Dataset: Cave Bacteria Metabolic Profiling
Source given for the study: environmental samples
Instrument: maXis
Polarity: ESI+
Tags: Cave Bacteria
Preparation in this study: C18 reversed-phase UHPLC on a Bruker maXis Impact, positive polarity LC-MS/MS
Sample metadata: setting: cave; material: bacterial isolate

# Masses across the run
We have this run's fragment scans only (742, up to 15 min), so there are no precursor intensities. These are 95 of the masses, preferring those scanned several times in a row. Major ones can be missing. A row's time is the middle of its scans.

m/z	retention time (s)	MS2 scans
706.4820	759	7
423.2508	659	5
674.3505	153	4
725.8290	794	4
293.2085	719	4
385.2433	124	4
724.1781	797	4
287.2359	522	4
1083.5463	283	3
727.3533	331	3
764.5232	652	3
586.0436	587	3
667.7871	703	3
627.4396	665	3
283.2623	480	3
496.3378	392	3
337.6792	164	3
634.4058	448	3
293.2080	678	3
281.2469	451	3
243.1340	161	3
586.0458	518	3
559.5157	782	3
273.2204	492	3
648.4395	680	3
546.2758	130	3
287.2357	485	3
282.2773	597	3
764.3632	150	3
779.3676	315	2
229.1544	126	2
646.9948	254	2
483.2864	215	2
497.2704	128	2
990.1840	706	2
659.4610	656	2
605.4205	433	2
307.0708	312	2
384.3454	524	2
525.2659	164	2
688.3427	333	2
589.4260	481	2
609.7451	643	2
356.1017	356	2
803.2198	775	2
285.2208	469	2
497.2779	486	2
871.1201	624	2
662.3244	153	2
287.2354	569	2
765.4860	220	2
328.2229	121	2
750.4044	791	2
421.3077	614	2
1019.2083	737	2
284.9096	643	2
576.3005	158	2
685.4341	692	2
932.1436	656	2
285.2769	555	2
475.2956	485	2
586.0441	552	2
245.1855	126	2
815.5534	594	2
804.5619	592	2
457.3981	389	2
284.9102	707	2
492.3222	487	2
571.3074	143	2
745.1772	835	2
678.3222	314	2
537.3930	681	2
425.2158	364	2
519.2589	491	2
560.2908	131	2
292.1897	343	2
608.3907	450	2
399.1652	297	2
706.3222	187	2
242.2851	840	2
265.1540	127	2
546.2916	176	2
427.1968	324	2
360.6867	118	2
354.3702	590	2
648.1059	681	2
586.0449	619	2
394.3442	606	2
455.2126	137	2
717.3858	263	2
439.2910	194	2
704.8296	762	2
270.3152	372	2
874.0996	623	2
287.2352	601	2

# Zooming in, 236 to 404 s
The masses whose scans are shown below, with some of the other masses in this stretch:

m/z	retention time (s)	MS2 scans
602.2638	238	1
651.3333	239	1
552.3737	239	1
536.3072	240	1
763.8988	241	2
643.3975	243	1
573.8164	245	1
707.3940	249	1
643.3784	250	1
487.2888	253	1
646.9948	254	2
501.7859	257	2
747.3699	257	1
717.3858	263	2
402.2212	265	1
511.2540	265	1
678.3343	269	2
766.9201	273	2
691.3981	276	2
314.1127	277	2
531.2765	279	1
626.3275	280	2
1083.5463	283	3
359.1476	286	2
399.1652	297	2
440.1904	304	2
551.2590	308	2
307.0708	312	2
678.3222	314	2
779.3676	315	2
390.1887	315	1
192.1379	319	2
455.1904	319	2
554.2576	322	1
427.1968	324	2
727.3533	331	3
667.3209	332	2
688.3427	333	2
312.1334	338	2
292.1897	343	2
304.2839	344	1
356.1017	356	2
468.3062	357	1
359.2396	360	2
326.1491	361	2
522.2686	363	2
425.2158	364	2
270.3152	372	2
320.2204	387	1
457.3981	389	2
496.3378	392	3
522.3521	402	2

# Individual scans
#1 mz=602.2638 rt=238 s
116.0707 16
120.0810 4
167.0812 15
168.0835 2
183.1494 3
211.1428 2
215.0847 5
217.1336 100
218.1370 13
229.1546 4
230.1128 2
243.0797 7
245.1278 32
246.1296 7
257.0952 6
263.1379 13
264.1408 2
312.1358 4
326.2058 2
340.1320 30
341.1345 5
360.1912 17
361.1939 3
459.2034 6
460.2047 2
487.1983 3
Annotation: Likely formula C29H39N5O7S ([M+H]+, ion C29H40N5O7S+). (p = 0.97).
Peak assignments:
245.1278 = C14H17N2O2+
217.1336 = C13H17N2O+
167.0812 = C8H11N2O2+
116.0707 = C5H10NO2+
Ranked candidates for C29H39N5O7S [M+H]+:
CSCCC(NC(=O)C1CCC(=O)N1)C(=O)N1CCCC1C(=O)NC(Cc1ccccc1)C(=O)N1CCCC1C(=O)O (in silico): 0.22
none of these: 0.78

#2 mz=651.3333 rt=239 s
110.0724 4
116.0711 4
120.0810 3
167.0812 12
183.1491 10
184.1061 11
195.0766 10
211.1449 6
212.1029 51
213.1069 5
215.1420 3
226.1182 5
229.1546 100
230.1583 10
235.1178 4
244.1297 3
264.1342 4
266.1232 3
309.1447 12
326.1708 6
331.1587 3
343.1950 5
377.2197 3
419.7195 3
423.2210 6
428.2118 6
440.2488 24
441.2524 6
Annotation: Likely formula C30H46N6O10 ([M+H]+, ion C30H47N6O10+). This scan alone may not settle the call. (p = 0.86).
Peak assignments:
229.1546 = C11H21N2O3+
226.1182 = C10H16N3O3+
212.1029 = C9H14N3O3+
211.1449 = C11H19N2O2+
195.0766 = C9H11N2O3+
183.1491 = C10H19N2O+
167.0812 = C8H11N2O2+

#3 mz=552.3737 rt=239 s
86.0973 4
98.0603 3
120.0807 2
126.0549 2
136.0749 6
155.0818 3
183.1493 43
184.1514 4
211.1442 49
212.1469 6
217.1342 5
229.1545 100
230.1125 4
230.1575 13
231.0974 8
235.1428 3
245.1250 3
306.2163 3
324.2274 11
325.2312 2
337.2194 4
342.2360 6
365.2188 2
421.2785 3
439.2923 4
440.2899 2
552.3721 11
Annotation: Likely formula C28H49N5O6 ([M+H]+, ion C28H50N5O6+). (p = 0.96).
Peak assignments:
552.3721 = precursor
231.0974 = C9H15N2O5+
229.1545 = C11H21N2O3+
217.1342 = C13H17N2O+
211.1442 = C11H19N2O2+
183.1493 = C10H19N2O+
136.0749 = C8H10NO+
Ranked candidates for C28H49N5O6 [M+H]+:
CC(C)CC(N)C(=O)N1CCCC1C(=O)NC(CC(C)C)C(=O)N1CCCC1C(=O)NC(CC(C)C)C(=O)O: 0.33
CCC(C)C(N)C(=O)N1CCCC1C(=O)NC(C(=O)N1CCCC1C(=O)NC(C(=O)O)C(C)CC)C(C)CC (in silico): 0.10
none of these: 0.57

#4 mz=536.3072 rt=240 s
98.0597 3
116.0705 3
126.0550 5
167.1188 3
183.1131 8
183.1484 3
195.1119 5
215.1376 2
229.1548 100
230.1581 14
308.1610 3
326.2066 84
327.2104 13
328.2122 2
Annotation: Likely formula C26H41N5O7 ([M+H]+, ion C26H42N5O7+). (p = 1.00). Likely class: Polypeptides.
Peak assignments:
229.1548 = C11H21N2O3+
195.1119 = C10H15N2O2+
183.1131 = C9H15N2O2+
126.0550 = C6H8NO2+
Ranked candidates for C26H41N5O7 [M+H]+:
CCC(C)C(NC(=O)C1CCCN1C(=O)C1CCCN1C(=O)C(NC(=O)C1CCC(=O)N1)C(C)C)C(=O)O (in silico): 0.10
CC(C)CC(NC(=O)C1CCCN1C(=O)C1CCCN1C(=O)C(NC(=O)C1CCC(=O)N1)C(C)C)C(=O)O (in silico): 0.06
none of these: 0.84

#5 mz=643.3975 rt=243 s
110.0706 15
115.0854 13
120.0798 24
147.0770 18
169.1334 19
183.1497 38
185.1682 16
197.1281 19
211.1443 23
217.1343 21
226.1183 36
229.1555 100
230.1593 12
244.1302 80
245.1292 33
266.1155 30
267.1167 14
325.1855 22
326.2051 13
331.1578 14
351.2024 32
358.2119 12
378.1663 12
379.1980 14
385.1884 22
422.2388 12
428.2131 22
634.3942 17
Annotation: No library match. No formula scored well. Fragments with one fitting formula: 115.0854 C5H11N2O+.

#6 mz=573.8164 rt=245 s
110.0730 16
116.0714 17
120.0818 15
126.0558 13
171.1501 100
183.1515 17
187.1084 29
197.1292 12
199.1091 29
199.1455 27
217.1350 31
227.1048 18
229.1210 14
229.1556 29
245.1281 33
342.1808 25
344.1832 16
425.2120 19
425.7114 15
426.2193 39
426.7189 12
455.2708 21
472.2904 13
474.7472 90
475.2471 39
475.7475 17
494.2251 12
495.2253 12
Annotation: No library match. No formula scored well. Fragments with one fitting formula: 116.0714 C5H10NO2+.

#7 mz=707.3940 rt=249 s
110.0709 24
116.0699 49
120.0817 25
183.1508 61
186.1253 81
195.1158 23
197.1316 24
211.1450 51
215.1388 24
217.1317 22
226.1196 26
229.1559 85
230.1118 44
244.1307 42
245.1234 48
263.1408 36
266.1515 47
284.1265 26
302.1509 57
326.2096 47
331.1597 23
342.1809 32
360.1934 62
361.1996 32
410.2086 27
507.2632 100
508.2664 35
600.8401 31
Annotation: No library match. No formula scored well. Fragments with one fitting formula: 116.0699 C5H10NO2+.

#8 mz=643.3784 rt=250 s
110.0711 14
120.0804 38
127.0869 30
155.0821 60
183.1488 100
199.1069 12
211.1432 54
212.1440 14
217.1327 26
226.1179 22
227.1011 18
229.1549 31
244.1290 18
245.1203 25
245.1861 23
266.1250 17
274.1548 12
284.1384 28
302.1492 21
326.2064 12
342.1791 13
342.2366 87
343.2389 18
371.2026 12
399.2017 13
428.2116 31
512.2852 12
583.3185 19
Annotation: Likely formula C33H50N6O7 ([M+H]+, ion C33H51N6O7+). This scan alone may not settle the call. (p = 0.83).
Peak assignments:
274.1548 = C15H20N3O2+
245.1861 = C12H25N2O3+
244.1290 = C10H18N3O4+
229.1549 = C11H21N2O3+
226.1179 = C10H16N3O3+
217.1327 = C13H17N2O+
211.1432 = C11H19N2O2+
199.1069 = C9H15N2O3+
183.1488 = C10H19N2O+
155.0821 = C7H11N2O2+
127.0869 = C6H11N2O+
120.0804 = C8H10N+
110.0711 = C5H8N3+

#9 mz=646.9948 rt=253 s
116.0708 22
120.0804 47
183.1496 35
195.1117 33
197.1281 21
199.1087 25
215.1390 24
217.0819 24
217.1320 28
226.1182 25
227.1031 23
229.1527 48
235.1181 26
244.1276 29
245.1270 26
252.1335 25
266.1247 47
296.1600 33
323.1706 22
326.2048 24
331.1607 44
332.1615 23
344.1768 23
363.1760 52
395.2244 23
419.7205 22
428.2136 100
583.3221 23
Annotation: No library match. No formula scored well. Fragments with one fitting formula: 116.0708 C5H10NO2+.

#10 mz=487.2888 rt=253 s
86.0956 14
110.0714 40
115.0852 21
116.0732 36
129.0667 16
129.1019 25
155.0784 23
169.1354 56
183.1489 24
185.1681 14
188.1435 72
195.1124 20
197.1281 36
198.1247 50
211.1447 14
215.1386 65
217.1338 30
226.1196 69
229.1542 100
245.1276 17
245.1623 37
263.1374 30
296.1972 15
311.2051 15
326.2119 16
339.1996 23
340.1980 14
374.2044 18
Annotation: Likely formula C26H38N4O5 ([M+H]+, ion C26H39N4O5+). This scan alone may not settle the call. (p = 0.73).
Peak assignments:
374.2044 = C20H28N3O4+ loss of C6H11NO
326.2119 = C21H28NO2+ loss of C5H11N3O3
311.2051 = C15H27N4O3+ loss of C11H12O2
296.1972 = C15H26N3O3+ loss of C11H13NO2
245.1276 = C14H17N2O2+
229.1542 = C11H21N2O3+
226.1196 = C10H16N3O3+
217.1338 = C13H17N2O+
215.1386 = C10H19N2O3+
211.1447 = C11H19N2O2+
198.1247 = C9H16N3O2+
197.1281 = C10H17N2O2+
195.1124 = C10H15N2O2+
188.1435 = C13H18N+
183.1489 = C10H19N2O+
169.1354 = C9H17N2O+
129.1019 = C6H13N2O+
129.0667 = C5H9N2O2+
115.0852 = C5H11N2O+
110.0714 = C5H8N3+
86.0956 = C5H12N+

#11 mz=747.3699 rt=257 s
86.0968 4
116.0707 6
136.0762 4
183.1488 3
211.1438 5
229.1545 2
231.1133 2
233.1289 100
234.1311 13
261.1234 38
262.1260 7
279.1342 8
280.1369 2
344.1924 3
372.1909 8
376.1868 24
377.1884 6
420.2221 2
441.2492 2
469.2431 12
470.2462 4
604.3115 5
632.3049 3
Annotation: Likely formula C39H50N6O9 ([M+H]+, ion C39H51N6O9+). (p = 0.96). Likely class: Polypeptides.
Peak assignments:
261.1234 = C14H17N2O3+
233.1289 = C13H17N2O2+
211.1438 = C11H19N2O2+
136.0762 = C8H10NO+
116.0707 = C5H10NO2+
86.0968 = C5H12N+

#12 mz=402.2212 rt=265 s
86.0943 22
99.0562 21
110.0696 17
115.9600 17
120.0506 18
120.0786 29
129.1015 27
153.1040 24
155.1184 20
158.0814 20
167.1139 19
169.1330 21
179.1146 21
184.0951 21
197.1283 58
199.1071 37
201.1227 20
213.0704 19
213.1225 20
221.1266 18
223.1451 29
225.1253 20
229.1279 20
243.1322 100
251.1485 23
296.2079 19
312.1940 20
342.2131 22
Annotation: Likely formula C18H31N3O7 ([M+H]+, ion C18H32N3O7+). This scan alone may not settle the call. (p = 0.88).
Peak assignments:
312.1940 = C15H26N3O4+ loss of C3H6O3
251.1485 = C11H23O6+ loss of C7H9N3O
243.1322 = C11H19N2O4+ loss of C7H13NO3
223.1451 = C12H19N2O2+ loss of C6H13NO5
213.1225 = C10H17N2O3+ loss of C8H15NO4
201.1227 = C9H17N2O3+
199.1071 = C9H15N2O3+
197.1283 = C10H17N2O2+
169.1330 = C9H17N2O+
158.0814 = C7H12NO3+
155.1184 = C8H15N2O+
153.1040 = C8H13N2O+
129.1015 = C6H13N2O+
110.0696 = C5H8N3+
99.0562 = C4H7N2O+

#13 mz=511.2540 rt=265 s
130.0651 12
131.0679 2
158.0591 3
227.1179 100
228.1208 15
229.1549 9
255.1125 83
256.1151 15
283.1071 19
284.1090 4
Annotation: Likely formula C27H34N4O6 ([M+H]+, ion C27H35N4O6+). (p = 0.95).
Peak assignments:
255.1125 = C15H15N2O2+
229.1549 = C11H21N2O3+
227.1179 = C14H15N2O+
130.0651 = C9H8N+

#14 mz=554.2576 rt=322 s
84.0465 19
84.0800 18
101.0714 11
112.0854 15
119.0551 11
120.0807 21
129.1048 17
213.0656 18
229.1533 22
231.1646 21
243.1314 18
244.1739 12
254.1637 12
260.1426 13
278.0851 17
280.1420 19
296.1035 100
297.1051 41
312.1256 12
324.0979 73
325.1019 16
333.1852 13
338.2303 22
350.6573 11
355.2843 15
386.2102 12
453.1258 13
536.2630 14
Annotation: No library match. No formula scored well. Fragments with one fitting formula: 101.0714 C4H9N2O+, 84.0800 C5H10N+. Commonly read as 84.0800 (lysine or pipecolate immonium), though other structures fit.

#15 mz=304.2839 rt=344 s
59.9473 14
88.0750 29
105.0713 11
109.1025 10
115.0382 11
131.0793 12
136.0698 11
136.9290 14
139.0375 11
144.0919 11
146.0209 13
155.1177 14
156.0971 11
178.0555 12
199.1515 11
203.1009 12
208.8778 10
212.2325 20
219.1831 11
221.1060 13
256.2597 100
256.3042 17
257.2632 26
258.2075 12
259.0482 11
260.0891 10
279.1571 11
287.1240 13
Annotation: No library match. No formula scored well. Fragments with one fitting formula: 88.0750 C4H10NO+.

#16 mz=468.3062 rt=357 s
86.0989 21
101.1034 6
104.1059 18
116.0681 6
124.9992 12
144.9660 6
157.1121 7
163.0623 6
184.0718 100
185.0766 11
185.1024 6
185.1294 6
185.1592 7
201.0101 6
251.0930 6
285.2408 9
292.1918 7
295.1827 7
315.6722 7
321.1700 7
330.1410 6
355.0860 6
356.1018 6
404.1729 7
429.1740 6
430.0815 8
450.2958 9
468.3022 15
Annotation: lysophosphatidylcholine; LPC 14:0; C22H46NO7P; [M+H]+. The spectrum gives chain length, not branching or attachment site.
Peak assignments:
450.2958 = C22H45NO6P+ loss of H2O
285.2408 = C17H33O3+ loss of C5H14NO4P
184.0718 = C5H15NO4P+
124.9992 = C2H6O4P+
104.1059 = C5H14NO+

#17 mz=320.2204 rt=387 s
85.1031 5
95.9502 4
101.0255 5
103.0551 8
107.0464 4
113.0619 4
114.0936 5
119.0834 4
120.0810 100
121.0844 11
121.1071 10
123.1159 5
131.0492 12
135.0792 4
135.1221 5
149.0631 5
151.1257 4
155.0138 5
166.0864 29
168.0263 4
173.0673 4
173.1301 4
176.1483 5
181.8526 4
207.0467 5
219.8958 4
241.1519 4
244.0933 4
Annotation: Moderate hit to Phe-C10:0, CCCCCCCCCC(=O)NC(Cc1ccccc1)C(=O)O; C19H29NO3 as [M+H]+. The formula is firmer than the structure.
Peak assignments:
166.0864 = C9H12NO2+ loss of C10H18O
131.0492 = C9H7O+ loss of C10H23NO2
120.0810 = C8H10N+
103.0551 = C8H7+
85.1031 = C6H13+

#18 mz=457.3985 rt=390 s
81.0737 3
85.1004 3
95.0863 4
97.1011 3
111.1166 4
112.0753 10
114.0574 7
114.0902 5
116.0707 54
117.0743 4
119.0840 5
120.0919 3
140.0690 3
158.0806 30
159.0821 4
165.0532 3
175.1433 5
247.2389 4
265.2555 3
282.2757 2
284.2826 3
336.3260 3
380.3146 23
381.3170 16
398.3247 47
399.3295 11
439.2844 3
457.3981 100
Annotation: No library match. Tentative formulas, best first: C26H53N2O4+ 0.19. Losses from the precursor: C3H9N to 398.3247. Fragments with one fitting formula: 116.0707 C5H10NO2+, 111.1166 C8H15+, 97.1011 C7H13+, 95.0863 C7H11+, 85.1004 C6H13+.

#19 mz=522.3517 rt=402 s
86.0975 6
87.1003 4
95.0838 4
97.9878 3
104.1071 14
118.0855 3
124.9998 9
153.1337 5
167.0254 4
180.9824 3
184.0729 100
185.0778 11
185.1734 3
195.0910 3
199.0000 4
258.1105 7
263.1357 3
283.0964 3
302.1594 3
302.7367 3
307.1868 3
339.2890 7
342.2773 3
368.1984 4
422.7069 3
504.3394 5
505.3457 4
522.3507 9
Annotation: The ion is C26H53NO7P+. (p = 0.96). Likely class: Glycerophospholipids.
Peak assignments:
522.3507 = precursor
504.3394 = C26H51NO6P+ loss of H2O
339.2890 = C21H39O3+ loss of C5H14NO4P
184.0729 = C5H15NO4P+
124.9998 = C2H6O4P+
104.1071 = C5H14NO+
86.0975 = C5H12N+

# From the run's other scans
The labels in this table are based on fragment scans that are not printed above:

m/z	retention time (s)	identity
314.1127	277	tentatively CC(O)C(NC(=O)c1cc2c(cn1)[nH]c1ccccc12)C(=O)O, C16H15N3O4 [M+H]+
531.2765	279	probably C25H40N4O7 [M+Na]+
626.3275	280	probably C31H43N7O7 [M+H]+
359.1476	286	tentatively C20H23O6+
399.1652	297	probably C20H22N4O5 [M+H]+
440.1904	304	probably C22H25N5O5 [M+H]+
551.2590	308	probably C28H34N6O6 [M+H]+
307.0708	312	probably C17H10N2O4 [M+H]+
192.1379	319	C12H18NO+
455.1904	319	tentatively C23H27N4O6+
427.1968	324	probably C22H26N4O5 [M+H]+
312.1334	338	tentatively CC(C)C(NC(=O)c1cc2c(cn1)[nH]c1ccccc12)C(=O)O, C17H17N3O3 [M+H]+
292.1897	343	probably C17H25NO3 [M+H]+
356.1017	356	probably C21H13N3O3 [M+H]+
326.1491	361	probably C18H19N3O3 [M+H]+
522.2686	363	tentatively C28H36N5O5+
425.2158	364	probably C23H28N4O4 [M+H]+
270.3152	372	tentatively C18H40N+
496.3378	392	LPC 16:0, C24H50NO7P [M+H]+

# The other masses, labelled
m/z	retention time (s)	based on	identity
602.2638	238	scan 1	probably C29H39N5O7S [M+H]+
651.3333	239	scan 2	probably C30H46N6O10 [M+H]+
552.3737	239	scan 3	probably C28H49N5O6 [M+H]+
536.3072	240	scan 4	probably C26H41N5O7 [M+H]+
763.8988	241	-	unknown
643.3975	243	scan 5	unknown
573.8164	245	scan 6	unknown
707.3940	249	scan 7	unknown
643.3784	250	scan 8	probably C33H50N6O7 [M+H]+
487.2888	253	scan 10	probably C26H38N4O5 [M+H]+
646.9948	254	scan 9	unknown
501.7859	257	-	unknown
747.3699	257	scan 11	probably C39H50N6O9 [M+H]+
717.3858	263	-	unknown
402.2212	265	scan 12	probably C18H31N3O7 [M+H]+
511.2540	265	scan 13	probably C27H34N4O6 [M+H]+
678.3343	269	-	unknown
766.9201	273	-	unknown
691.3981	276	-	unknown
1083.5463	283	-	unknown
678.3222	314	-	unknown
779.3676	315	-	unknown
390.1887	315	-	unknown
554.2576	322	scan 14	unknown
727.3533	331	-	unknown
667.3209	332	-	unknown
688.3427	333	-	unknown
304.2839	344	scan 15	unknown
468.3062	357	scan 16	LPC 14:0, C22H46NO7P [M+H]+
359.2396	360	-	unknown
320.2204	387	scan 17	tentatively Phe-C10:0 or an isomer, C19H29NO3 [M+H]+
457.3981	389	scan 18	unknown
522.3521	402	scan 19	C26H53NO7P+